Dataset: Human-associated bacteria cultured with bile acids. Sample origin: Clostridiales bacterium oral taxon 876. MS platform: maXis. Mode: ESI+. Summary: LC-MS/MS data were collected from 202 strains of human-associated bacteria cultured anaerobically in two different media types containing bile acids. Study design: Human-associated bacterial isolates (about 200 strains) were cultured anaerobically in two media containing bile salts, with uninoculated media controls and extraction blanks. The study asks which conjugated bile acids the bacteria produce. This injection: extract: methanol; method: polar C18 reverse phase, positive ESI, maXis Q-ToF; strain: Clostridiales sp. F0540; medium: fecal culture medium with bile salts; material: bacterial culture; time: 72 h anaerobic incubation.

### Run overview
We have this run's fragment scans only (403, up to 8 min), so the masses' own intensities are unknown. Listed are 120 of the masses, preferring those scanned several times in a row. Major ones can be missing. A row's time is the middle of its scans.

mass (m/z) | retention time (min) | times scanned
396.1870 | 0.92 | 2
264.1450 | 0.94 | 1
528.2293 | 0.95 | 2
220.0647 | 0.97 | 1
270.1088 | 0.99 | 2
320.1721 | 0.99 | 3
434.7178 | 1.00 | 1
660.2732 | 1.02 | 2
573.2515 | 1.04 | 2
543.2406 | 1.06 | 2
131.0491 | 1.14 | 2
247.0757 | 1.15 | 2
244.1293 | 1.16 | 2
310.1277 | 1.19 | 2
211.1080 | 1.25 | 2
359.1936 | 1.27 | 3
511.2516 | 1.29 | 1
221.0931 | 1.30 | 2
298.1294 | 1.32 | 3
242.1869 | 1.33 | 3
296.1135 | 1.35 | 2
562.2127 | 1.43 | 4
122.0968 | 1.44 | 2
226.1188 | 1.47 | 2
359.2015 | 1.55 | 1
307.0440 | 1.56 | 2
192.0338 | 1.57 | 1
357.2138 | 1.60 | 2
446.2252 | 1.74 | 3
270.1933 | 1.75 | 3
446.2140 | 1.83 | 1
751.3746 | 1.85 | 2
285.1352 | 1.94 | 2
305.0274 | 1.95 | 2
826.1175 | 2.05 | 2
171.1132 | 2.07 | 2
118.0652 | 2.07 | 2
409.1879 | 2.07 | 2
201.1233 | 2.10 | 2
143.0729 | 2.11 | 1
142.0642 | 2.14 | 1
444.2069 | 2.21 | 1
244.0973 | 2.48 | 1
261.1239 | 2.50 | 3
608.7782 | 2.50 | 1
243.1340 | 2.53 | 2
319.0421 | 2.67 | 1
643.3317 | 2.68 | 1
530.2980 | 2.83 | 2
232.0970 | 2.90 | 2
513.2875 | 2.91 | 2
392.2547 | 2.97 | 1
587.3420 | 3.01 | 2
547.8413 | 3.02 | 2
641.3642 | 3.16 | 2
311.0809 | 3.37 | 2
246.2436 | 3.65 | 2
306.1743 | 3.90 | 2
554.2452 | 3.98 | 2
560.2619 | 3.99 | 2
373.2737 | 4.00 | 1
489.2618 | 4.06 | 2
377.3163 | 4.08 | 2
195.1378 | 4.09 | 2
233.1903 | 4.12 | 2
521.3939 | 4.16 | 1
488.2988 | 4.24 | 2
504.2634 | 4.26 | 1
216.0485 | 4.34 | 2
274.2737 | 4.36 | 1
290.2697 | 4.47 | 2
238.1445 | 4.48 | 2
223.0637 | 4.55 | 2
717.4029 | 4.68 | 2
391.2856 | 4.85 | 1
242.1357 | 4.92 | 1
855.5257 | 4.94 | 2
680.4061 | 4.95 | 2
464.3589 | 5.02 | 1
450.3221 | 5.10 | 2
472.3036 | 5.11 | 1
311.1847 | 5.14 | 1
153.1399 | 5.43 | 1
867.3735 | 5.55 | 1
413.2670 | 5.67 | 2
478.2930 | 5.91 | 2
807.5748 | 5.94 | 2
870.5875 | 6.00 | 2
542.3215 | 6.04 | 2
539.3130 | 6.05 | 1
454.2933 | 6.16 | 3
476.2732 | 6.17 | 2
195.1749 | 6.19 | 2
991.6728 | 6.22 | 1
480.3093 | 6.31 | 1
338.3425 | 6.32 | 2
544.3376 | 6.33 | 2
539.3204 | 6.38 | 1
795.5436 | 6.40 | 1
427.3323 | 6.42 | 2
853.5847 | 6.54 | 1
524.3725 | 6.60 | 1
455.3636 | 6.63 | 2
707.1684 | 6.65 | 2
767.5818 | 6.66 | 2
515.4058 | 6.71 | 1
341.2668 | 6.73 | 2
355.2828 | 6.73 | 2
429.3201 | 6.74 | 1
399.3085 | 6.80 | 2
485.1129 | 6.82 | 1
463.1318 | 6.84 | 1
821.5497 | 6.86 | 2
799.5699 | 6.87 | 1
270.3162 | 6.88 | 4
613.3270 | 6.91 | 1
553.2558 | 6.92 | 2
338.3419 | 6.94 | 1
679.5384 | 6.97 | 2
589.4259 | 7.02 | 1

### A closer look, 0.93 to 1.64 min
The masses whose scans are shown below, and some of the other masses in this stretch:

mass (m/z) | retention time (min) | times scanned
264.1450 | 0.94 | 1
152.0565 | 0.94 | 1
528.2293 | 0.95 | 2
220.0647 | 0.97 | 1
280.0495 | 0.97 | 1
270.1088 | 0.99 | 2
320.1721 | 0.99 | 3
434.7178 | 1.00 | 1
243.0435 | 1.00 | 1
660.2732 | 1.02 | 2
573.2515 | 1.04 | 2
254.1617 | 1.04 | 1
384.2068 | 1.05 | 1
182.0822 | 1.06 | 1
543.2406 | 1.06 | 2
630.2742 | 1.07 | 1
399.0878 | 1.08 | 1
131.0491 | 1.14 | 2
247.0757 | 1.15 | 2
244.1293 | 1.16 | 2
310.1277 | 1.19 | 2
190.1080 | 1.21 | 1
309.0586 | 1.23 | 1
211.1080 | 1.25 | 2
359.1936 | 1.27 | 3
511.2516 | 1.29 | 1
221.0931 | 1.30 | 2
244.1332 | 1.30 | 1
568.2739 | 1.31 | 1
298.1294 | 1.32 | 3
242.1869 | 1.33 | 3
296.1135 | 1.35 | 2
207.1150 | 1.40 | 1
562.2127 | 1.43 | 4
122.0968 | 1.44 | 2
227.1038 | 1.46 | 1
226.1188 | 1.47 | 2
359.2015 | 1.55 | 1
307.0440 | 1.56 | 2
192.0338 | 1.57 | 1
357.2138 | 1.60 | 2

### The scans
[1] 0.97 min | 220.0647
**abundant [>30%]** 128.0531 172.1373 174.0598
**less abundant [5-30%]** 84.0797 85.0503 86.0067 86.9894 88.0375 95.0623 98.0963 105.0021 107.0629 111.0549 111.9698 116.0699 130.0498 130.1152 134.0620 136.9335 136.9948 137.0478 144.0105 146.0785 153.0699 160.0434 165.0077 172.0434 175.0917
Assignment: C8H14NO4S+; most likely C8H13NO4S as [M+H]+. No structure assigned. Class: Carboxylic acids and derivatives.
Assigned peaks:
- 86.0067 C3H4NS+
- 86.9894 C3H3OS+
- 98.0963 C6H12N+
- 116.0699 C5H10NO2+
- 128.0531 C6H10NS+ loss of C2H4O4
- 130.0498 C5H8NO3+ loss of C3H6OS
- 137.0478 C7H7NO2+•
- 144.0105 C5H6NO2S+ loss of C3H8O2
- 160.0434 C6H10NO2S+ loss of C2H4O2
- 172.0434 C7H10NO2S+ loss of CH4O2

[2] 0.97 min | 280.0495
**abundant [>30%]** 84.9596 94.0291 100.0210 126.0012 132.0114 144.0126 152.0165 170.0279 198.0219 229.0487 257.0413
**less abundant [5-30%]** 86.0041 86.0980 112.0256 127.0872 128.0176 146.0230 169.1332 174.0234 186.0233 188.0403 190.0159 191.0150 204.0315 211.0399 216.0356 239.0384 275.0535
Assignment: Best ion formula, uncertain: C9H14NO7S+. This scan alone may not settle the call.

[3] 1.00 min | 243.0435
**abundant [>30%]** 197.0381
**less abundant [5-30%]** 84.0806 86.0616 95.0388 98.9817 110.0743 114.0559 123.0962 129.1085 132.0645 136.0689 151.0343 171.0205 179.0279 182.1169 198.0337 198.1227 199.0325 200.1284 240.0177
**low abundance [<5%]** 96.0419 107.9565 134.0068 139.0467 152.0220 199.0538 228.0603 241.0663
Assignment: C9H11N2O4S+; most likely C9H10N2O4S as [M+H]+. No structure assigned.
Assigned peaks:
- 114.0559 C5H8NO2+
- 134.0068 C7H4NS+
- 179.0279 C8H7N2OS+ loss of CH2O2 + H2O
- 197.0381 C8H9N2O2S+ loss of CH2O2
- 199.0538 C8H11N2O2S+ loss of CO2

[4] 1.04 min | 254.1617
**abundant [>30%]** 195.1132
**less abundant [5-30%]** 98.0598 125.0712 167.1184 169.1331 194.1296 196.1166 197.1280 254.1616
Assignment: Tentatively Verpacamide A, NC(N)=NCCCC1NC(=O)C2CCCN2C1=O or a related isomer (C11H19N5O2, [M+H]+). Class: Carboxylic acids and derivatives.
Assigned peaks:
- 98.0598 C5H8NO+
- 125.0712 C6H9N2O+
- 167.1184 C9H15N2O+ loss of C2H5N3O
- 169.1331 C9H17N2O+ loss of C2H3N3O
- 194.1296 C10H16N3O+ loss of CH4N2O
- 195.1132 C10H15N2O2+ loss of CH5N3
- 197.1280 C10H17N2O2+ loss of CH3N3
- 254.1616 C11H20N5O2+ precursor

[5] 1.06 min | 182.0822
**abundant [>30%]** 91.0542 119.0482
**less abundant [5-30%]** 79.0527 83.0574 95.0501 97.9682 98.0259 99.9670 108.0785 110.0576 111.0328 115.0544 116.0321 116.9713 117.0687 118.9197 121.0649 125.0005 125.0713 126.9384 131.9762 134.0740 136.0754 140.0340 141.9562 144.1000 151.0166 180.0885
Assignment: Ion formula C9H12NO3+; adduct and structure open. This scan alone may not settle the call.

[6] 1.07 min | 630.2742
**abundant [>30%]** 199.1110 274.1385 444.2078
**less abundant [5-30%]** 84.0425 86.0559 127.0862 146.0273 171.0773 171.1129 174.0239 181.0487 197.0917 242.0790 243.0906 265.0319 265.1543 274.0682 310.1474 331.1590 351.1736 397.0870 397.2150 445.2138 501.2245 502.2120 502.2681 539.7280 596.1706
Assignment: C25H40N7O12+; most likely C25H39N7O12 as [M+H]+. No structure assigned. This scan alone may not settle the call.
Possible structures for C25H39N7O12 [M+H]+ (probability):
- CC(O)C(NC(=O)C1CCCN1C(=O)CNC(=O)C1CC(O)CN1C(=O)C(CCC(=O)O)NC(=O)CN)C(=O)NCC(=O)O (in silico): 0.12
- none of these: 0.88
Assigned peaks:
- 127.0862 C6H11N2O+
- 171.0773 C7H11N2O3+
- 171.1129 C8H15N2O2+
- 174.0239 C2H8NO8+
- 197.0917 C9H13N2O3+
- 199.1110 C14H15O+
- 242.0790 C10H8N7O+
- 265.0319 C8H5N6O5+
- 265.1543 C14H21N2O3+
- 274.1385 C9H18N6O4+•
- 310.1474 C8H20N7O6+
- 331.1590 C12H27O10+
- 397.0870 C16H17N2O10+
- 502.2120 C15H32N7O12+

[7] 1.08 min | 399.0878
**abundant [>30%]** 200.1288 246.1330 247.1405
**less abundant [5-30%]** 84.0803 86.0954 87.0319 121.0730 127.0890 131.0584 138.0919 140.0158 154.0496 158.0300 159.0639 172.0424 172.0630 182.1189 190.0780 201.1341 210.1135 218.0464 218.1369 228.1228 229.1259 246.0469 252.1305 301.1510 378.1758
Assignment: Low-mass fragments fit 138.0919 C8H12NO+, 84.0803 C5H10N+. Possible markers: 84.0803 (lysine or pipecolate immonium). No formula scored well. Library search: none.

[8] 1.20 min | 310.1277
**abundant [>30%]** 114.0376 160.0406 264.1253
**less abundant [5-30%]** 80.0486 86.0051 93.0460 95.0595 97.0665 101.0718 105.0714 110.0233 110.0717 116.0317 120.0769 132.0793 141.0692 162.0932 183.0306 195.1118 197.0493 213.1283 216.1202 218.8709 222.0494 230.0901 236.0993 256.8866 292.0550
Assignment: Best ion formula, uncertain: C15H20NO6+. This scan alone may not settle the call.

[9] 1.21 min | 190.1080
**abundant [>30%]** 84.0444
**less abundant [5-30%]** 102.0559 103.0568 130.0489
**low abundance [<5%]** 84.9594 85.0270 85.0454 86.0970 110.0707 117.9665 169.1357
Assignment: Ion formula C8H16NO4+; adduct and structure open. Class: Carboxylic acids and derivatives. This scan alone may not settle the call.
Assigned peaks:
- 84.0444 C4H6NO+
- 86.0970 C5H12N+
- 102.0559 C4H8NO2+ loss of C4H8O2

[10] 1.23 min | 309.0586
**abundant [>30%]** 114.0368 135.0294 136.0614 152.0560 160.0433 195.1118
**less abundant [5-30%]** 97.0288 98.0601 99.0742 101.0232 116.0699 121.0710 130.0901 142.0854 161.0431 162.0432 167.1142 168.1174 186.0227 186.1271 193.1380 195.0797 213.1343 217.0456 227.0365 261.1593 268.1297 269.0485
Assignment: Low-mass fragments fit 116.0699 C5H10NO2+, 101.0232 C4H5O3+, 98.0601 C5H8NO+, 97.0288 C5H5O2+. No formula scored well. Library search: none.

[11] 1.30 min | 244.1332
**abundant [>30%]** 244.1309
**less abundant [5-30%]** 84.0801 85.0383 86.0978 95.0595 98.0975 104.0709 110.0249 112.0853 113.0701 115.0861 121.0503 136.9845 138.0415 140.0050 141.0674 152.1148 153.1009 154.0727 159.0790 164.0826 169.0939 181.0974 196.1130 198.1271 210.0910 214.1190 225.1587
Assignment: Neutral losses: CH2O2 to 198.1271. Low-mass fragments fit 84.0801 C5H10N+. Possible markers: 84.0801 (lysine or pipecolate immonium). No formula scored well. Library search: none.

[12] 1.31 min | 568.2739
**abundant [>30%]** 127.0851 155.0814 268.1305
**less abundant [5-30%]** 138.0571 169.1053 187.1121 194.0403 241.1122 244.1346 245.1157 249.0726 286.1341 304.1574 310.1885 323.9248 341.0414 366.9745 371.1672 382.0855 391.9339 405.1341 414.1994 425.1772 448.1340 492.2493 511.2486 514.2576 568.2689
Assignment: C24H38N7O9+; most likely C24H37N7O9 as [M+H]+. No structure assigned. Class: Polypeptides. This scan alone may not settle the call.
Assigned peaks:
- 155.0814 C7H11N2O2+
- 187.1121 C13H15O+
- 194.0403 C4H8N3O6+
- 286.1341 C19H16N3+
- 310.1885 C14H24N5O3+
- 371.1672 C14H23N6O6+
- 382.0855 C13H14N6O8+•
- 414.1994 C17H28N5O7+
- 425.1772 C17H25N6O7+
- 568.2689 C24H38N7O9+ precursor

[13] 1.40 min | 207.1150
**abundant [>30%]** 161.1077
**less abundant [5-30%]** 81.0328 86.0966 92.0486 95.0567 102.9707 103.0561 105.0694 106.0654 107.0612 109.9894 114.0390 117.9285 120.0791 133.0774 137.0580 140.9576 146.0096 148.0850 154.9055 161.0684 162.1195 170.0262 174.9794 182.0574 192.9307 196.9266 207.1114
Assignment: Low-mass fragments fit 161.1077 C10H13N2+, 106.0654 C7H8N+, 105.0694 C8H9+, 86.0966 C5H12N+. No formula scored well. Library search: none.

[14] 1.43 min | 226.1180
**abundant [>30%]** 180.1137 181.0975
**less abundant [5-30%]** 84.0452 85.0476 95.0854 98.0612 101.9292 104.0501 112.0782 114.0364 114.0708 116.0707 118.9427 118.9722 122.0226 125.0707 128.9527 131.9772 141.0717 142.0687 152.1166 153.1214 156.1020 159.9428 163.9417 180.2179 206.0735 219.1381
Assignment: C10H16N3O3+; most likely C10H15N3O3 as [M+H]+. No structure assigned. Class: Carboxylic acids and derivatives. This scan alone may not settle the call.
Assigned peaks:
- 84.0452 C4H6NO+
- 95.0854 C7H11+
- 104.0501 C7H6N+
- 116.0707 C5H10NO2+
- 125.0707 C6H9N2O+
- 156.1020 C8H14NO2+ loss of C2H2N2O
- 180.1137 C9H14N3O+ loss of CH2O2
- 181.0975 C9H13N2O2+ loss of CH3NO

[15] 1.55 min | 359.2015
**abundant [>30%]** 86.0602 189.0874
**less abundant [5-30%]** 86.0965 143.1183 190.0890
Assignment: Low-mass fragments fit 143.1183 C7H15N2O+, 86.0965 C5H12N+, 86.0602 C4H8NO+. Possible markers: 86.0965 (leucine or isoleucine immonium). No formula scored well. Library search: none.

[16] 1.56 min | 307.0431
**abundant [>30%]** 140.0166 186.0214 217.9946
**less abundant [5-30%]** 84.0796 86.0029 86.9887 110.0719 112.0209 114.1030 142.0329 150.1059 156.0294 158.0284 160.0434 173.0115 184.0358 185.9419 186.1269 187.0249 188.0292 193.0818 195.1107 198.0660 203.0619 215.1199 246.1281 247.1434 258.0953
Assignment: Best ion formula, uncertain: C10H15N2O5S2+. This scan alone may not settle the call.
Assigned peaks:
- 112.0209 C5H6NS+
- 140.0166 C6H6NOS+
- 142.0329 C6H8NOS+
- 156.0294 C6H6NO4+
- 160.0434 C6H10NO2S+
- 184.0358 C8H8O5+•
- 186.0214 C7H8NO3S+
- 193.0818 C6H13N2O5+
- 217.9946 C7H8NO3S2+ loss of C3H7NO2

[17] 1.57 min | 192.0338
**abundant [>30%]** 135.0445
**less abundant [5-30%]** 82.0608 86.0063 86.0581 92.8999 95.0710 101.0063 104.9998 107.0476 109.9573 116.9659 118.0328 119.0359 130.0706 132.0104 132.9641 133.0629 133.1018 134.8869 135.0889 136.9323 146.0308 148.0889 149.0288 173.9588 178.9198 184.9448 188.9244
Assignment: Neutral losses: HNCO to 149.0288. No formula scored well. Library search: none.

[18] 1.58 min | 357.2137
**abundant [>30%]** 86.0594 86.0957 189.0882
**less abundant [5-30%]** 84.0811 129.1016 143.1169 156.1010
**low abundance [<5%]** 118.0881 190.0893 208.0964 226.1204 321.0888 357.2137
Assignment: Ion formula C16H29N4O5+; adduct and structure open. This scan alone may not settle the call.

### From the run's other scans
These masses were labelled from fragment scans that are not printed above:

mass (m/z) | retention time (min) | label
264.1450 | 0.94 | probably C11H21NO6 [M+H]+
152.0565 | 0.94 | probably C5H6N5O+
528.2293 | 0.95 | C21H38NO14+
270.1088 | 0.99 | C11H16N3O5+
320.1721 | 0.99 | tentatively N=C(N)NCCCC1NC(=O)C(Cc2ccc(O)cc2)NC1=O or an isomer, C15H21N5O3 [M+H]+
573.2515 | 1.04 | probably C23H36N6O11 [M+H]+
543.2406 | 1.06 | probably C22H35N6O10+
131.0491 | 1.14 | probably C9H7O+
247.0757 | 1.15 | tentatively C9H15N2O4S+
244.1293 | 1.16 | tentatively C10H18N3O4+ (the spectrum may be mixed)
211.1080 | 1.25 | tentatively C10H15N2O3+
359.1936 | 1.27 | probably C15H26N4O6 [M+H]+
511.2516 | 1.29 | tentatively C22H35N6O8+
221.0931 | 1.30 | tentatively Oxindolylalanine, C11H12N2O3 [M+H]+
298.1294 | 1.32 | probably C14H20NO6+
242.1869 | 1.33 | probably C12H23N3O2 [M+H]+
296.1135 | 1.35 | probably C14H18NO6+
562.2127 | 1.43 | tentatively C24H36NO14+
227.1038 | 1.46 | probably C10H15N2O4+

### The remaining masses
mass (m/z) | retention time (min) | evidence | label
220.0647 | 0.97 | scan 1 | probably C8H13NO4S [M+H]+
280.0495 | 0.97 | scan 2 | tentatively C9H14NO7S+
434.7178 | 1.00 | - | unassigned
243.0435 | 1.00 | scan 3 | probably C9H10N2O4S [M+H]+
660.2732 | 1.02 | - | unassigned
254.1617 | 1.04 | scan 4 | tentatively Verpacamide A or an isomer, C11H19N5O2 [M+H]+
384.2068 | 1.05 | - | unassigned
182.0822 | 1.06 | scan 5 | probably C9H12NO3+
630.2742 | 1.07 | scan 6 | probably C25H39N7O12 [M+H]+
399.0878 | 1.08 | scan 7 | unassigned
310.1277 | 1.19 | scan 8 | tentatively C15H20NO6+
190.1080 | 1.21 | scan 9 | probably C8H16NO4+
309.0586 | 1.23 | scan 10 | unassigned
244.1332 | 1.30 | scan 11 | unassigned
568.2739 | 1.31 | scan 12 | probably C24H37N7O9 [M+H]+
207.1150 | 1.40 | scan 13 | unassigned
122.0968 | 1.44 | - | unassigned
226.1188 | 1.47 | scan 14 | probably C10H15N3O3 [M+H]+
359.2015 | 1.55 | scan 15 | unassigned
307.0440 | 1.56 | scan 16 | tentatively C10H15N2O5S2+
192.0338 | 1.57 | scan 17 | unassigned
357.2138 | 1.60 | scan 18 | probably C16H29N4O5+